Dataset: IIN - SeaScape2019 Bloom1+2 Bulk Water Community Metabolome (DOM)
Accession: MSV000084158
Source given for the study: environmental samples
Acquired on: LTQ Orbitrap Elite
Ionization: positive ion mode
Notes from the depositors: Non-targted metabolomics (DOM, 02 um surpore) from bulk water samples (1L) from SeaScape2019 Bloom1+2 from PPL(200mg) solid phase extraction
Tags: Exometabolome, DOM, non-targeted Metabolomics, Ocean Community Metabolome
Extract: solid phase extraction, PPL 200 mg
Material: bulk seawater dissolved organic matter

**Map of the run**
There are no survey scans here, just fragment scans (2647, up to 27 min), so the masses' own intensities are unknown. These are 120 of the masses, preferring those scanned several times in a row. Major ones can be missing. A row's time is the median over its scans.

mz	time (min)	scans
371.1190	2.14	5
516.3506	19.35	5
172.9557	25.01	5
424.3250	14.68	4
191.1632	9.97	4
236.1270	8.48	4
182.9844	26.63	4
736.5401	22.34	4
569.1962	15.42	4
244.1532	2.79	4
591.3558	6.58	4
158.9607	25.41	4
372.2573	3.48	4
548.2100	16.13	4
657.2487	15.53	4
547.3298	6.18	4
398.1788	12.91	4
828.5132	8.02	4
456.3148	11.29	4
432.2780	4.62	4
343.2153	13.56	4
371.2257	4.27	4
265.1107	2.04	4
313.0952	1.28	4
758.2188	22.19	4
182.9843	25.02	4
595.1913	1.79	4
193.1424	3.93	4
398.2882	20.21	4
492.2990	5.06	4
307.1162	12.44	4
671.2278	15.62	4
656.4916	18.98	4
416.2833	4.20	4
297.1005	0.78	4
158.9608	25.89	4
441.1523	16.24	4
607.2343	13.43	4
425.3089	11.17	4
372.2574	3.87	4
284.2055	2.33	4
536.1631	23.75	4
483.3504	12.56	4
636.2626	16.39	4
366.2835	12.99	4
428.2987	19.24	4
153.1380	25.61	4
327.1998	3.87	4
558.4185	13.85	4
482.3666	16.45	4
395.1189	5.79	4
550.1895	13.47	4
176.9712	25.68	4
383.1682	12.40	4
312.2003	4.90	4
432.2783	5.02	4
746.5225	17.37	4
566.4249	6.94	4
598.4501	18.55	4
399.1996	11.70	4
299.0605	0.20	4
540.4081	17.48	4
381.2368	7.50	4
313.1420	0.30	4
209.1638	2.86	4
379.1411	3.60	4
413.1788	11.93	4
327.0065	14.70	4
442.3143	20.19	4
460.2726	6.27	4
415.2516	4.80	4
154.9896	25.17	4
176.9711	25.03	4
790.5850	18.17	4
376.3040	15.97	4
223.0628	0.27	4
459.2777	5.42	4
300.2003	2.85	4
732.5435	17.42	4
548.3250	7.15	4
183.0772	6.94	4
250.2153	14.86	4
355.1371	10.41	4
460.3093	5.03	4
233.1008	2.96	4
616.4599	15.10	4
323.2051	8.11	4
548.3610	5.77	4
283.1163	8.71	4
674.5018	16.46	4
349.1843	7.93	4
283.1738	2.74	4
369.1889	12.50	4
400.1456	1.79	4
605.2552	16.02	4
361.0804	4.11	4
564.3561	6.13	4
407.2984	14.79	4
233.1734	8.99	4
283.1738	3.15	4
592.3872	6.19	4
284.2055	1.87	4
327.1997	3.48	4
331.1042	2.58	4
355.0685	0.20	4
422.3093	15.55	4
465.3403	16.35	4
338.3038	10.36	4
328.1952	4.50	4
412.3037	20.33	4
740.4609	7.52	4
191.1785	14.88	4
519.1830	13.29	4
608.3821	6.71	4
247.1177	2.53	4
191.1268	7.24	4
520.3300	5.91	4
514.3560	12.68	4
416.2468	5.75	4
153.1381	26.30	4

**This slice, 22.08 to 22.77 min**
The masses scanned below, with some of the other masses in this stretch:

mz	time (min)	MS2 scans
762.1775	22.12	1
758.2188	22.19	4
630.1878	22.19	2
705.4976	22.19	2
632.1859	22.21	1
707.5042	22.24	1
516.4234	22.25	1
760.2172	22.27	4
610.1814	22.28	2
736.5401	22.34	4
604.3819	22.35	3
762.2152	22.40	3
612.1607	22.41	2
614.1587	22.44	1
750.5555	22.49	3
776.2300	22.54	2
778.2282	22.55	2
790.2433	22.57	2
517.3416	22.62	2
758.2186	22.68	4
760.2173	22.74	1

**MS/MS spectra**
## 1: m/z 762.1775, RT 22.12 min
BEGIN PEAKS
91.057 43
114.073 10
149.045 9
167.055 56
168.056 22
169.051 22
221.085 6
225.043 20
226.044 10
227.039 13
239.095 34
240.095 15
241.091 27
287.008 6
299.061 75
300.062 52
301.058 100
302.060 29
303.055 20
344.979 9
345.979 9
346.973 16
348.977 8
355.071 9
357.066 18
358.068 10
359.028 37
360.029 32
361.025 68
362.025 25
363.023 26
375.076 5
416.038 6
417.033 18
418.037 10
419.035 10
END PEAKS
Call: By mass alone: 149.045 C6H5N4O+. Formula: undetermined. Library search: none.

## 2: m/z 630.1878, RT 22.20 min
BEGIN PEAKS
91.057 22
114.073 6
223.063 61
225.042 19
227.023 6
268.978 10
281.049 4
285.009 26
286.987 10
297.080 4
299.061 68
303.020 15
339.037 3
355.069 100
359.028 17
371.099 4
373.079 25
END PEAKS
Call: Likely siloxane background ion. (p = 0.95)

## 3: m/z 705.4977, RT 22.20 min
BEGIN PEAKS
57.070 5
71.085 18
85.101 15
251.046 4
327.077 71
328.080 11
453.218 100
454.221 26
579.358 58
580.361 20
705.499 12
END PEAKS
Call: C45H70O4P+; most likely C45H69O4P as [M+H]+. No structure assigned. (p = 0.72). Likely class: Organic phosphoric acids and derivatives.
Chance of each structure for C45H69O4P [M+H]+:
  tris(4-nonylphenyl) phosphate, CCCCCCCCCc1ccc(OP(=O)(Oc2ccc(CCCCCCCCC)cc2)Oc2ccc(CCCCCCCCC)cc2)cc1: 0.09
  tris(2-nonylphenyl) phosphate, CCCCCCCCCc1ccccc1OP(=O)(Oc1ccccc1CCCCCCCCC)Oc1ccccc1CCCCCCCCC: 0.08
  tris[2-(7-methyloctyl)phenyl] phosphate, CC(C)CCCCCCc1ccccc1OP(=O)(Oc1ccccc1CCCCCCC(C)C)Oc1ccccc1CCCCCCC(C)C: 0.04
  none of these: 0.79
Annotated peaks:
  57.070 = C4H9+
  71.085 = C5H11+
  85.101 = C6H13+
  327.077 = C18H16O4P+
  453.218 = C27H34O4P+
  579.358 = C36H52O4P+ (C9H18 lost)
  705.499 = C45H70O4P+ (precursor)

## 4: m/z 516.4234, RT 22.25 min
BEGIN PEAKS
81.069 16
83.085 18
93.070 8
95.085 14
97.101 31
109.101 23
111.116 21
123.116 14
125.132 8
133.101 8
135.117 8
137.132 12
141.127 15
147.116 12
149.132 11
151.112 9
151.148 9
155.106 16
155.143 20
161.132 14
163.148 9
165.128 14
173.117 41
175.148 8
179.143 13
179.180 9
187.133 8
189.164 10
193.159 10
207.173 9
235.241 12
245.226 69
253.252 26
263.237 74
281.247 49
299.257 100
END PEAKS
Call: C29H58NO6+; most likely C29H54O6 as [M+NH4]+. No structure assigned. (p = 0.96).
Annotated peaks:
  81.069 = C6H9+
  83.085 = C6H11+
  93.070 = C7H9+
  95.085 = C7H11+
  97.101 = C7H13+
  109.101 = C8H13+
  111.116 = C8H15+
  123.116 = C9H15+
  125.132 = C9H17+
  133.101 = C10H13+
  135.117 = C10H15+
  137.132 = C10H17+
  141.127 = C9H17O+
  147.116 = C11H15+
  149.132 = C11H17+
  151.112 = C10H15O+
  151.148 = C11H19+
  155.106 = C9H15O2+
  155.143 = C10H19O+
  161.132 = C12H17+
  163.148 = C12H19+
  165.128 = C11H17O+
  173.117 = C9H17O3+
  175.148 = C13H19+
  179.143 = C12H19O+
  179.180 = C13H23+
  187.133 = C10H19O3+
  189.164 = C14H21+
  193.159 = C13H21O+
  207.173 = C14H23O+
  235.241 = C17H31+
  245.226 = C18H29+
  253.252 = C17H33O+
  263.237 = C18H31O+
  281.247 = C18H33O2+
  299.257 = C18H35O3+

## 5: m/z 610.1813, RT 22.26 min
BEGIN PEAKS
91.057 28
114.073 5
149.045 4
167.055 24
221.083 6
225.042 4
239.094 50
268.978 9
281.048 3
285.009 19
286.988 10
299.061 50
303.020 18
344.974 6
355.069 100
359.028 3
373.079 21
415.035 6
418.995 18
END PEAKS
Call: Likely siloxane background ion. (p = 0.95)

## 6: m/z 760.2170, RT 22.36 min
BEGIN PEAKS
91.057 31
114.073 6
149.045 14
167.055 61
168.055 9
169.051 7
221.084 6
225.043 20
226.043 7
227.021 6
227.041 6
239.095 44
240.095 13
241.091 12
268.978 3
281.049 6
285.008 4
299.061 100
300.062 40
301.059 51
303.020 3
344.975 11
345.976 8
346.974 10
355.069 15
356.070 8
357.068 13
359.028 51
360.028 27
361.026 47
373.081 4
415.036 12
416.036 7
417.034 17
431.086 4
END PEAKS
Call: Likely siloxane background ion. (p = 0.95)

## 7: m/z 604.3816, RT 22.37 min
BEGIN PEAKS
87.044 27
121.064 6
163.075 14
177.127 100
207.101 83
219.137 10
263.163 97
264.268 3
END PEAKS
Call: Likely Cc1cc(CCC(=O)OCCOCCOCCOC(=O)CCc2cc(C)c(O)c(C(C)(C)C)c2)cc(C(C)(C)C)c1O (C34H50O8, [M+NH4]+). (p = 0.84). Likely class: Benzene and substituted derivatives.
Chance of each structure for C34H50O8 [M+NH4]+:
  Cc1cc(CCC(=O)OCCOCCOCCOC(=O)CCc2cc(C)c(O)c(C(C)(C)C)c2)cc(C(C)(C)C)c1O: 0.84
  none of these: 0.16
Annotated peaks:
  87.044 = C4H7O2+
  121.064 = C8H9O+
  163.075 = C10H11O2+
  177.127 = C12H17O+ (piece *Cc1cc(C)c(O)c(C(C)(C)C)c1)
  207.101 = C12H15O3+
  219.137 = C14H19O2+ (piece *C(=O)CCc1cc(C)c(O)c(C(C)(C)C)c1)
  263.163 = C16H23O3+ (piece *CCOC(=O)CCc1cc(C)c(O)c(C(C)(C)C)c1)

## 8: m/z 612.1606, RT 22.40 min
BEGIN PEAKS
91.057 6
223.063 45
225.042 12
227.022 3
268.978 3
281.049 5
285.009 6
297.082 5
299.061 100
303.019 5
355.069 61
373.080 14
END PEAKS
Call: Likely siloxane background ion. (p = 0.95)

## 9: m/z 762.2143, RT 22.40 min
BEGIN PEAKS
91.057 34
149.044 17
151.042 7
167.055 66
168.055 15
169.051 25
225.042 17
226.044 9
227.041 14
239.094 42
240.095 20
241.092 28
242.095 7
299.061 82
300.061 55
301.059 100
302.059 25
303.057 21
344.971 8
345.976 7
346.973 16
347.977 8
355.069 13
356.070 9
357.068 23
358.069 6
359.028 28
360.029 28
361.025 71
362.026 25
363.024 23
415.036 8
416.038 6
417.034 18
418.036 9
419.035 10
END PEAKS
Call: By mass alone: 168.055 C10H6N3+, 149.044 C5H9O5+. Formula: undetermined. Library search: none.

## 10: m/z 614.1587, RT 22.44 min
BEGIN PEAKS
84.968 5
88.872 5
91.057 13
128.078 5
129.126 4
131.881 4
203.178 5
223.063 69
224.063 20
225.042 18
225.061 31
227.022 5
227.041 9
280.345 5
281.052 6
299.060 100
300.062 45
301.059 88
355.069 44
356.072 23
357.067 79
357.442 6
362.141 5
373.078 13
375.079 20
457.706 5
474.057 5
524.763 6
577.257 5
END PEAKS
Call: Likely siloxane background ion. (p = 0.95)

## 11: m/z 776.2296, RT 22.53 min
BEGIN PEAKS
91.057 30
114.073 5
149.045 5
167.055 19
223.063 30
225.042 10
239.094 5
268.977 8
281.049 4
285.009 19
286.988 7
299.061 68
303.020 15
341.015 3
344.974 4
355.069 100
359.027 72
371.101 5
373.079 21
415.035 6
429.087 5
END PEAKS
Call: Likely siloxane background ion. (p = 0.95)

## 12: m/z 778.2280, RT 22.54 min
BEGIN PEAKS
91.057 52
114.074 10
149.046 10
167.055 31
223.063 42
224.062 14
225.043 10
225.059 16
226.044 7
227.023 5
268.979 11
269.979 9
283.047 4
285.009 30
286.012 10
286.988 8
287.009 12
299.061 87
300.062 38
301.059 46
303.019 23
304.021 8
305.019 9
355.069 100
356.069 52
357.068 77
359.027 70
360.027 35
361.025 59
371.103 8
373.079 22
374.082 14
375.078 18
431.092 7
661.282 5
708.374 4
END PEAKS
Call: Likely siloxane background ion. (p = 0.95)

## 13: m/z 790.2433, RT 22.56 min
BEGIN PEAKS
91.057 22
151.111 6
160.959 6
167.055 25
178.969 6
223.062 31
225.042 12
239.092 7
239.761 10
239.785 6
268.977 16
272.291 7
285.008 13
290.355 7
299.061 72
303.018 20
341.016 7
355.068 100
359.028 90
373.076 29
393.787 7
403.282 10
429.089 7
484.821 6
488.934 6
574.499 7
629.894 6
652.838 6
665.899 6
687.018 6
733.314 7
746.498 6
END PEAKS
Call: Likely siloxane background ion. (p = 0.95)

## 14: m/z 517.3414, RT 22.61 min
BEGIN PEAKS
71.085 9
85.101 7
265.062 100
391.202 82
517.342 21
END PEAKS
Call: Best ion formula, uncertain: C31H50O4P+. (p = 0.88). Likely class: Organic phosphoric acids and derivatives.
Annotated peaks:
  71.085 = C5H11+
  85.101 = C6H13+
  265.062 = C13H14O4P+
  391.202 = C22H32O4P+ (C9H18 lost)
  517.342 = C31H50O4P+ (precursor)

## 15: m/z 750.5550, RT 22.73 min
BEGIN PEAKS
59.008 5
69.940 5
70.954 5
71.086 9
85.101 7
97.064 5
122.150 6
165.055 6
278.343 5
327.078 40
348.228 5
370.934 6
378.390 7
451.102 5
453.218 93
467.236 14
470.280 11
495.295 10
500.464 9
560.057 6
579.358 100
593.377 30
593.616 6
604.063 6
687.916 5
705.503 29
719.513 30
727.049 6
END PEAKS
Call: Precursor loses CH5N to 719.513. By mass alone: 97.064 C6H9O+, 85.101 C6H13+, 71.086 C5H11+. Formula: undetermined. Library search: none.

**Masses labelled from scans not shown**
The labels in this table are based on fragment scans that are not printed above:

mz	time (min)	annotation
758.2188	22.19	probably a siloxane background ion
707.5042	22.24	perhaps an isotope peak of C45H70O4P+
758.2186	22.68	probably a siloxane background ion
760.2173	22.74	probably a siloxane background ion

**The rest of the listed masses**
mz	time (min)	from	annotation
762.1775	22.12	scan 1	unknown
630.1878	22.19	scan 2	probably a siloxane background ion
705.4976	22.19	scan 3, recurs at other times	probably C45H69O4P [M+H]+ (perhaps background, or a peak's tail)
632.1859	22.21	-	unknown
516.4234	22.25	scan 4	probably C29H54O6 [M+NH4]+
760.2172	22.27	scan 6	probably a siloxane background ion
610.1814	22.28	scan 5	probably a siloxane background ion
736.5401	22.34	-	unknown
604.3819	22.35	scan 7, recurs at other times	likely Cc1cc(CCC(=O)OCCOCCOCCOC(=O)CCc2cc(C)c(O)c(C(C)(C)C)c2)cc(C(C)(C)C)c1O, C34H50O8 [M+NH4]+, usually a lab contaminant (perhaps background, or a peak's tail)
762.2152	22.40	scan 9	unknown
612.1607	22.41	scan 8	probably a siloxane background ion
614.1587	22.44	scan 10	probably a siloxane background ion
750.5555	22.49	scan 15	unknown
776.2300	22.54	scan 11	probably a siloxane background ion
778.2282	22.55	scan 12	probably a siloxane background ion
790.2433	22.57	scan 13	probably a siloxane background ion
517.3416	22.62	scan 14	tentatively C31H50O4P+